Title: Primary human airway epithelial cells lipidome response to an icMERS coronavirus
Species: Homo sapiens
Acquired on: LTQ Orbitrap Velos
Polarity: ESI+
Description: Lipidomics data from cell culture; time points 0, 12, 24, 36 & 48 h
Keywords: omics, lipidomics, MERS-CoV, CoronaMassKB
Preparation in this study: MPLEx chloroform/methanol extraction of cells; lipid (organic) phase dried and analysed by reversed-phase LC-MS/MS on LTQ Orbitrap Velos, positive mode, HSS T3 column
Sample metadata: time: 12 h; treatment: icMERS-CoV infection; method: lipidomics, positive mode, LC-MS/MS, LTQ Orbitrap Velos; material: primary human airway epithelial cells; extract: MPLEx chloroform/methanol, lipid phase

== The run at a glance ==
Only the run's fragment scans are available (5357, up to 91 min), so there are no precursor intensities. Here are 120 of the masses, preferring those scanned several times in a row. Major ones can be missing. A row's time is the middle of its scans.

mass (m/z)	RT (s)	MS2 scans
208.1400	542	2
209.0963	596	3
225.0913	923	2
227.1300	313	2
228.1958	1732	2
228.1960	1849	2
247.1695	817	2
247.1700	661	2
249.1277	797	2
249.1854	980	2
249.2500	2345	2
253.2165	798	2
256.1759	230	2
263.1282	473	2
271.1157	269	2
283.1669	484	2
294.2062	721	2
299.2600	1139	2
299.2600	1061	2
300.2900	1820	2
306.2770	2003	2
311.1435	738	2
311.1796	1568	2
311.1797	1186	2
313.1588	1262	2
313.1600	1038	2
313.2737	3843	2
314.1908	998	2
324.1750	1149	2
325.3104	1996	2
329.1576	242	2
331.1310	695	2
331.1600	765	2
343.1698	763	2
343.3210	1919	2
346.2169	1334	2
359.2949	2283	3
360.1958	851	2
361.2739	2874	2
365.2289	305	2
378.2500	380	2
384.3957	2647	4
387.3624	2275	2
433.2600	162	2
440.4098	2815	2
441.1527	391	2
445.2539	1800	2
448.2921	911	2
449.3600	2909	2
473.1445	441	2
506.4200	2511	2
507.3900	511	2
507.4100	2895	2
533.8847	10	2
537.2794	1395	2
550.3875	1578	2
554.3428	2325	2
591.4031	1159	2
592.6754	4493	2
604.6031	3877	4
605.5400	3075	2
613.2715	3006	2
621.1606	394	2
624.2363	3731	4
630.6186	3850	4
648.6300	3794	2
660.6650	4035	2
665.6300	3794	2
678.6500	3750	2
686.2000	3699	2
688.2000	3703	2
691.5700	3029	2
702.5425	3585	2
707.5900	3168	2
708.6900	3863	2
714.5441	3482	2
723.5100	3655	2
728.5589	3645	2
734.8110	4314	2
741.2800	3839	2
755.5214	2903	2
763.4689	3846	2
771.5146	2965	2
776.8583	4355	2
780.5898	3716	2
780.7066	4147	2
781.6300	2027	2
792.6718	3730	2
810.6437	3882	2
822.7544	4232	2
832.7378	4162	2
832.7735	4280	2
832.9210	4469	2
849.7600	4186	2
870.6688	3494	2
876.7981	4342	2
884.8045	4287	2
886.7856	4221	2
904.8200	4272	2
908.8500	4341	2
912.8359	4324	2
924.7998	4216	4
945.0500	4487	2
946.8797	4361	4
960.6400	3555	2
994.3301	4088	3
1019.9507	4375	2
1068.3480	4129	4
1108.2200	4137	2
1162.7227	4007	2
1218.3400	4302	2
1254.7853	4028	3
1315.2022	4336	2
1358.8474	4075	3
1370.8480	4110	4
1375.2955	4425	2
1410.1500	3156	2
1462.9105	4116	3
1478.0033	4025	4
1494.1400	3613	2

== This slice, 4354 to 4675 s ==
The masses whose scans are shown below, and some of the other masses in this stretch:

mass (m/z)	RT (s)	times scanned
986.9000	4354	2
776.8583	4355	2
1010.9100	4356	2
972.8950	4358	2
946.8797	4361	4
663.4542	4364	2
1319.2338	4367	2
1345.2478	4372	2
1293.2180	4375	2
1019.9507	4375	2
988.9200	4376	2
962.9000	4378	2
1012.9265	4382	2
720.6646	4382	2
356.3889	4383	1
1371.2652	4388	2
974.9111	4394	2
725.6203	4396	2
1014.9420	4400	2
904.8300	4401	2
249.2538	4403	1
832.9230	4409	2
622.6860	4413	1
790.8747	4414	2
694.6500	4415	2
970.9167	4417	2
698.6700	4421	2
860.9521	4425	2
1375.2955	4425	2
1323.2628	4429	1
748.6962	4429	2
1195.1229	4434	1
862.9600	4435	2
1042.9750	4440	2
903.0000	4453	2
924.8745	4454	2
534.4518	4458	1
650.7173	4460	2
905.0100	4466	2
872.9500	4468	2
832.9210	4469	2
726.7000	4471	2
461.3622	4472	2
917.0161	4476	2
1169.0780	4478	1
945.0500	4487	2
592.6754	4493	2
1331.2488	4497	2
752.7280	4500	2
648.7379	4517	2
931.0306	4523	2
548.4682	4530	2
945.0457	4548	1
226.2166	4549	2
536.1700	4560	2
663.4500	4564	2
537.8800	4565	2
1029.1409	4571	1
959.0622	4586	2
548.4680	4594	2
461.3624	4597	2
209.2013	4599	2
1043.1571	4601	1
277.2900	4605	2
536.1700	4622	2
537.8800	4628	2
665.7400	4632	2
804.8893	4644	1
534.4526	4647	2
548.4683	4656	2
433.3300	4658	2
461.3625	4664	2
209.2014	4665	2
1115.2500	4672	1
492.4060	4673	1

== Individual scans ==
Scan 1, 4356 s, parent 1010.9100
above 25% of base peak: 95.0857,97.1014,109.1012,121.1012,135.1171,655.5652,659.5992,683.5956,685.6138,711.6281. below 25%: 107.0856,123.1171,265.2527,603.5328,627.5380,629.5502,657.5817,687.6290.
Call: triacylglycerol; TG 62:5; C65H116O6; [M+NH4]+.
Peak assignments: m/z 95.0857 C7H11+; m/z 97.1014 C7H13+; m/z 107.0856 C8H11+; m/z 109.1012 C8H13+; m/z 121.1012 C9H13+; m/z 123.1171 C9H15+; m/z 135.1171 C10H15+; m/z 265.2527 C18H33O+; m/z 603.5328 C39H71O4+; m/z 627.5380 C41H71O4+; m/z 629.5502 C41H73O4+; m/z 655.5652 C43H75O4+; m/z 657.5817 C43H77O4+; m/z 659.5992 C43H79O4+; m/z 683.5956 C45H79O4+; m/z 685.6138 C45H81O4+; m/z 687.6290 C45H83O4+; m/z 711.6281 C47H83O4+

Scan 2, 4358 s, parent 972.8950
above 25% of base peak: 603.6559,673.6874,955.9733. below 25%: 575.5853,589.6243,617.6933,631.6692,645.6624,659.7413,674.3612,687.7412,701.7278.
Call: Best ion formula, uncertain: C62H118NO6+.
Peak assignments: m/z 617.6933 C44H89+; m/z 659.7413 C47H95+; m/z 673.6874 C46H89O2+; m/z 687.7412 C48H95O+

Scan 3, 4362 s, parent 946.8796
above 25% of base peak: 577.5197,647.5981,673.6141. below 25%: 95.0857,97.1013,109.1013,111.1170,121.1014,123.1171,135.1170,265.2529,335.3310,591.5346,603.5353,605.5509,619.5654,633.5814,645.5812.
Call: Lipid: TG 57:2 (C60H112O6, [M+NH4]+).
Peak assignments: m/z 95.0857 C7H11+; m/z 97.1013 C7H13+; m/z 109.1013 C8H13+; m/z 111.1170 C8H15+; m/z 121.1014 C9H13+; m/z 123.1171 C9H15+; m/z 135.1170 C10H15+; m/z 265.2529 C18H33O+; m/z 335.3310 C23H43O+; m/z 577.5197 C37H69O4+; m/z 591.5346 C38H71O4+; m/z 603.5353 C39H71O4+; m/z 605.5509 C39H73O4+; m/z 619.5654 C40H75O4+; m/z 633.5814 C41H77O4+; m/z 645.5812 C42H77O4+; m/z 647.5981 C42H79O4+; m/z 673.6141 C44H81O4+

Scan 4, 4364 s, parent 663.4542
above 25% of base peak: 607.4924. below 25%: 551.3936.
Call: The ion is C42H64O4P+. A better scan would help confirm this. Some main peaks are unassigned, so the spectrum may be mixed.

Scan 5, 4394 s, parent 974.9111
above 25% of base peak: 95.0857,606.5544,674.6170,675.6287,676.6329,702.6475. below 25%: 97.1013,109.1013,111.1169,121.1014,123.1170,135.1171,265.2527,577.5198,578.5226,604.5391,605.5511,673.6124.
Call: [M+NH4]+ of TG 59:2, C62H116O6 (rule-based lipid annotation).
Peak assignments: m/z 95.0857 C7H11+; m/z 97.1013 C7H13+; m/z 109.1013 C8H13+; m/z 111.1169 C8H15+; m/z 121.1014 C9H13+; m/z 123.1170 C9H15+; m/z 135.1171 C10H15+; m/z 265.2527 C18H33O+; m/z 577.5198 C37H69O4+; m/z 605.5511 C39H73O4+; m/z 673.6124 C44H81O4+; m/z 675.6287 C44H83O4+

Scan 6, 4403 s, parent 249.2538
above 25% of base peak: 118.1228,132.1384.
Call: Fragments with one fitting formula: 132.1384 C7H18NO+, 118.1228 C6H16NO+. No formula scored well. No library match.

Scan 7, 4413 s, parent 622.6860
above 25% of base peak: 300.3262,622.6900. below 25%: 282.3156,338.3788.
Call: Best ion formula, uncertain: C42H88NO+. Confidence 0.67.
Peak assignments: m/z 282.3156 C19H40N+; m/z 300.3262 C19H42NO+; m/z 622.6900 C42H88NO+ precursor

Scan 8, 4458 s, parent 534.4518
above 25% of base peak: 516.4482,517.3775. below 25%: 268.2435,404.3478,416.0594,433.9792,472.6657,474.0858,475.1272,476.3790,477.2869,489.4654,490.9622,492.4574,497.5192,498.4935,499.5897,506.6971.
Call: Best ion formula, uncertain: C33H60NO4+.

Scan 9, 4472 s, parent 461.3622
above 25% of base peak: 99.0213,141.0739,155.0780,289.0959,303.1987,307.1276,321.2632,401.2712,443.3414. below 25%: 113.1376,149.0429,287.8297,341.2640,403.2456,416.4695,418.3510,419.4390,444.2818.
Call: The ion is C29H49O4+. A better scan would help confirm this. Some main peaks are unassigned, so the spectrum may be mixed.

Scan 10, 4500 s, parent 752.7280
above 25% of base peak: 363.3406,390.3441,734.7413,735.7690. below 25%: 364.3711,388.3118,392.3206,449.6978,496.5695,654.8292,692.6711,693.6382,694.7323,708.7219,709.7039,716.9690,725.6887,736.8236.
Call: Best ion formula, uncertain: C51H94NO2+.

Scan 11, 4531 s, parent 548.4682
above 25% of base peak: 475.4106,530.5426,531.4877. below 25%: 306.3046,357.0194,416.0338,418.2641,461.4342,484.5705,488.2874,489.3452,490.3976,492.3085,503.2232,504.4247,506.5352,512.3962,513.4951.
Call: The ion is C34H62NO4+. A better scan would help confirm this.

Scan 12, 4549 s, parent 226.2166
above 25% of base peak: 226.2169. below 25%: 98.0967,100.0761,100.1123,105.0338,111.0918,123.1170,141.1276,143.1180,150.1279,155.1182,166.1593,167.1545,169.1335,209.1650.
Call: Best ion formula, uncertain: C14H28NO+. This spectrum alone may not be enough to confirm it. Confidence 0.84.
Peak assignments: m/z 98.0967 C6H12N+; m/z 100.1123 C6H14N+; m/z 123.1170 C9H15+; m/z 141.1276 C9H17O+ (loss of C5H11N); m/z 166.1593 C11H20N+ (loss of C3H8O); m/z 226.2169 C14H28NO+ precursor

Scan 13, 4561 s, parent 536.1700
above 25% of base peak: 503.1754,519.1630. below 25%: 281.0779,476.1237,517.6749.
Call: Reads as siloxane background ion. A better scan would help confirm this. Confidence 0.93.

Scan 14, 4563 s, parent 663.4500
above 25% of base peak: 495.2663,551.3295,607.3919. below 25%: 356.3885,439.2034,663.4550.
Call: [M+H]+ of C42H63O4P, probably Tris(2,4-di-tert-butylphenyl)phosphate, CC(C)(C)c1ccc(OP(=O)(Oc2ccc(C(C)(C)C)cc2C(C)(C)C)Oc2ccc(C(C)(C)C)cc2C(C)(C)C)c(C(C)(C)C)c1. Confidence 0.80. Class: Organic phosphoric acids and derivatives.
Peak assignments: m/z 439.2034 C26H32O4P+; m/z 495.2663 C30H40O4P+; m/z 551.3295 C34H48O4P+; m/z 607.3919 C38H56O4P+ (loss of C4H8); m/z 663.4550 C42H64O4P+ precursor
Structure candidates for C42H63O4P [M+H]+, most likely first: Tris(2,4-di-tert-butylphenyl)phosphate, CC(C)(C)c1ccc(OP(=O)(Oc2ccc(C(C)(C)C)cc2C(C)(C)C)Oc2ccc(C(C)(C)C)cc2C(C)(C)C)c(C(C)(C)C)c1 (80%); tris(3,5-ditert-butylphenyl) phosphate, CC(C)(C)c1cc(OP(=O)(Oc2cc(C(C)(C)C)cc(C(C)(C)C)c2)Oc2cc(C(C)(C)C)cc(C(C)(C)C)c2)cc(C(C)(C)C)c1 (4%); none of these (16%)

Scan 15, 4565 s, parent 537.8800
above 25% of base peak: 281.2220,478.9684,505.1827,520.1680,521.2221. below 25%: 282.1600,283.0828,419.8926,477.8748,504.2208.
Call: Reads as inorganic or metal-containing ion. A better scan would help confirm this. Confidence 0.78.

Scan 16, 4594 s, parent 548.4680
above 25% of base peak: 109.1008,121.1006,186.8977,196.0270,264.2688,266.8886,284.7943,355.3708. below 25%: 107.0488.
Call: Best ion formula, uncertain: C34H62NO4+. Confidence 0.85.
Peak assignments: m/z 107.0488 C7H7O+; m/z 109.1008 C8H13+; m/z 121.1006 C9H13+; m/z 264.2688 C18H34N+

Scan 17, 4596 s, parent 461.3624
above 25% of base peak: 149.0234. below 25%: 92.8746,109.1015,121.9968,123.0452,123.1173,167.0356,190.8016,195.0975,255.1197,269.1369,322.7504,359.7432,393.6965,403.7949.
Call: Likely formula C29H48O4 ([M+H]+, ion C29H49O4+). A better scan would help confirm this. Confidence 0.84.
Peak assignments: m/z 109.1015 C8H13+; m/z 123.0452 C7H7O2+; m/z 123.1173 C9H15+; m/z 149.0234 C8H5O3+
Structure candidates for C29H48O4 [M+H]+, most likely first: 1-O-decyl 2-O-undecyl benzene-1,2-dicarboxylate, CCCCCCCCCCCOC(=O)c1ccccc1C(=O)OCCCCCCCCCC (18%); 2-henicosoxycarbonylbenzoic acid, CCCCCCCCCCCCCCCCCCCCCOC(=O)c1ccccc1C(=O)O (7%); 1-O-decyl 2-O-(9-methyldecyl) benzene-1,2-dicarboxylate, CCCCCCCCCCOC(=O)c1ccccc1C(=O)OCCCCCCCCC(C)C (3%); none of these (72%)

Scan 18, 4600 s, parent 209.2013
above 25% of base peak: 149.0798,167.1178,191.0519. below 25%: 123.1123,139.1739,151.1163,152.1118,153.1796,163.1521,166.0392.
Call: The ion is C13H25N2+. A better scan would help confirm this. Some main peaks are unassigned, so the spectrum may be mixed.

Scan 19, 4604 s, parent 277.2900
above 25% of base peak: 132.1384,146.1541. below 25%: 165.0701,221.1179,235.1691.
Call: No formula scored well. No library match.

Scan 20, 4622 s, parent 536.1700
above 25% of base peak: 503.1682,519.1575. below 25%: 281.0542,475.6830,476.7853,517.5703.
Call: Reads as siloxane background ion. A better scan would help confirm this. Confidence 0.93.

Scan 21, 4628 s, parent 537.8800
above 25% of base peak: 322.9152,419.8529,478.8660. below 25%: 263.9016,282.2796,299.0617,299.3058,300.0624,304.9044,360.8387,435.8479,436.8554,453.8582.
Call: Reads as inorganic or metal-containing ion. Confidence 0.80.

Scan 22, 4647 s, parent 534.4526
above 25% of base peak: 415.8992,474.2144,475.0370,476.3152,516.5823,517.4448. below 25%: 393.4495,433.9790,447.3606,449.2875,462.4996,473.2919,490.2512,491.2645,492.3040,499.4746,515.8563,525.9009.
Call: Best ion formula, uncertain: C33H60NO4+.

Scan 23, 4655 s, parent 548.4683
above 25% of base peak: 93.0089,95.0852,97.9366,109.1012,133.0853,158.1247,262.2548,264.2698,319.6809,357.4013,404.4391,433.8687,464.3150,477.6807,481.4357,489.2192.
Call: Best ion formula, uncertain: C34H62NO4+.

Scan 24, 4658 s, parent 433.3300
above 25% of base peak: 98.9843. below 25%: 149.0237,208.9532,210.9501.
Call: Tentative formulas, best first: C25H46NaO4+ 0.08. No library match.

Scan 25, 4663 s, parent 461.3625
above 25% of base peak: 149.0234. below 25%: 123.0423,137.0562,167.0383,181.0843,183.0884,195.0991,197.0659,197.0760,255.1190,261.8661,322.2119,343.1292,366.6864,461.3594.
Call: Likely formula C29H48O4 ([M+H]+, ion C29H49O4+). Confidence 0.78. Class: Benzene and substituted derivatives.
Peak assignments: m/z 149.0234 C8H5O3+; m/z 461.3594 C29H49O4+ precursor
Structure candidates for C29H48O4 [M+H]+, most likely first: 1-O-decyl 2-O-undecyl benzene-1,2-dicarboxylate, CCCCCCCCCCCOC(=O)c1ccccc1C(=O)OCCCCCCCCCC (20%); 2-henicosoxycarbonylbenzoic acid, CCCCCCCCCCCCCCCCCCCCCOC(=O)c1ccccc1C(=O)O (7%); none of these (73%)

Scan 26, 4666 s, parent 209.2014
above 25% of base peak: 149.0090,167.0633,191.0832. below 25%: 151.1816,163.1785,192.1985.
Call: The ion is C13H25N2+. A better scan would help confirm this. Some main peaks are unassigned, so the spectrum may be mixed.

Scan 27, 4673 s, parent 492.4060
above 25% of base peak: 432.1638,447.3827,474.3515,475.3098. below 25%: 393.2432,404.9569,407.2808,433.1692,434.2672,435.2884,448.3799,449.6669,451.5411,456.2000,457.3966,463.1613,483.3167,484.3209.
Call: Best ion formula, uncertain: C30H54NO4+.

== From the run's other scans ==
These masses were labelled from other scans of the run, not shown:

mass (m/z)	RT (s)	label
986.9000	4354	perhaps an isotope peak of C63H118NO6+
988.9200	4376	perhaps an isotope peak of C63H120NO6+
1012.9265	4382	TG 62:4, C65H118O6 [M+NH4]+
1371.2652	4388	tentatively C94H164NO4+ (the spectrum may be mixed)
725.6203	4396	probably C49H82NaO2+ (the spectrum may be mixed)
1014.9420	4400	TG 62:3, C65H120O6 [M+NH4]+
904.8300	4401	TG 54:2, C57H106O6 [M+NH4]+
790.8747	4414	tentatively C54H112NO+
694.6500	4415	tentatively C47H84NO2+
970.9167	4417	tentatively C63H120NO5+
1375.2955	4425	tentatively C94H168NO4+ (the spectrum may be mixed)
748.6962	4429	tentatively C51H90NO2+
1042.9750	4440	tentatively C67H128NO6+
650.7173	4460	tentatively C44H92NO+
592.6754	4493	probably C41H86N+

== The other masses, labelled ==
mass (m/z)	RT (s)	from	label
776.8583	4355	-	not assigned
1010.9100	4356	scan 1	TG 62:5, C65H116O6 [M+NH4]+
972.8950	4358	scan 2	tentatively C62H118NO6+
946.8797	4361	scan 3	TG 57:2, C60H112O6 [M+NH4]+
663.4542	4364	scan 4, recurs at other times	probably C42H64O4P+ (the spectrum may be mixed) (perhaps background, or a peak's tail)
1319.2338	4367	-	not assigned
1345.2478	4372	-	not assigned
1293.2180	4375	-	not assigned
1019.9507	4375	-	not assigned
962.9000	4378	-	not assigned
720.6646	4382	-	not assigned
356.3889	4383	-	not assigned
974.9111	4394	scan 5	TG 59:2, C62H116O6 [M+NH4]+
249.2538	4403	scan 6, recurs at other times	not assigned (perhaps background, or a peak's tail)
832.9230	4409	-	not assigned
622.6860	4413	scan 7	tentatively C42H88NO+
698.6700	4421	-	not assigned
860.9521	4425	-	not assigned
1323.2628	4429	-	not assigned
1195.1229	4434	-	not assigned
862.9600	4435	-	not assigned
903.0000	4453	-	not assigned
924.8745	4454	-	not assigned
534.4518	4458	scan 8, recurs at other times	tentatively C33H60NO4+ (perhaps background, or a peak's tail)
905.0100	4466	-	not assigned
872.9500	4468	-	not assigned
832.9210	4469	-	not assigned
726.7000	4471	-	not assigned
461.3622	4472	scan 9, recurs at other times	probably C29H49O4+ (the spectrum may be mixed) (perhaps background, or a peak's tail)
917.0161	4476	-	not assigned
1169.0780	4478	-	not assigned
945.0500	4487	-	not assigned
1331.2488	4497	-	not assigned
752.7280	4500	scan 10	tentatively C51H94NO2+
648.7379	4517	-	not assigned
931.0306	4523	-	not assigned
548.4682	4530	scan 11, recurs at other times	probably C34H62NO4+ (perhaps background, or a peak's tail)
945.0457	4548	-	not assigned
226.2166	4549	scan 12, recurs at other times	tentatively C14H28NO+ (perhaps background, or a peak's tail)
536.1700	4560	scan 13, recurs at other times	probably a siloxane background ion (perhaps background, or a peak's tail)
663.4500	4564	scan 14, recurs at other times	likely Tris(2,4-di-tert-butylphenyl)phosphate, C42H63O4P [M+H]+, usually a lab contaminant (perhaps background, or a peak's tail)
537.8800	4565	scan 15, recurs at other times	probably an inorganic or metal-containing ion (perhaps background, or a peak's tail)
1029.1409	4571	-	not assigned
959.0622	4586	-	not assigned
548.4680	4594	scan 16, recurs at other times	tentatively C34H62NO4+ (perhaps background, or a peak's tail)
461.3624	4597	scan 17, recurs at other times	probably C29H48O4 [M+H]+ (perhaps background, or a peak's tail)
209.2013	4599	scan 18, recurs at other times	probably C13H25N2+ (the spectrum may be mixed) (perhaps background, or a peak's tail)
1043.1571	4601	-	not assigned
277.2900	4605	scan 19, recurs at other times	not assigned (perhaps background, or a peak's tail)
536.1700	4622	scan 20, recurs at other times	probably a siloxane background ion (perhaps background, or a peak's tail)
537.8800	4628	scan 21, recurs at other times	probably an inorganic or metal-containing ion (perhaps background, or a peak's tail)
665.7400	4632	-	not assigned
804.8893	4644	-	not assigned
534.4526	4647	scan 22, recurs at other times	tentatively C33H60NO4+ (perhaps background, or a peak's tail)
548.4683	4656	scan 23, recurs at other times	tentatively C34H62NO4+ (perhaps background, or a peak's tail)
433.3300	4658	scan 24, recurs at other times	not assigned (perhaps background, or a peak's tail)
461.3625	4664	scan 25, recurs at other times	probably C29H48O4 [M+H]+ (perhaps background, or a peak's tail)
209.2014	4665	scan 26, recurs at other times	probably C13H25N2+ (the spectrum may be mixed) (perhaps background, or a peak's tail)
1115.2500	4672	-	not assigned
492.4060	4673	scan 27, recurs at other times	tentatively C30H54NO4+ (perhaps background, or a peak's tail)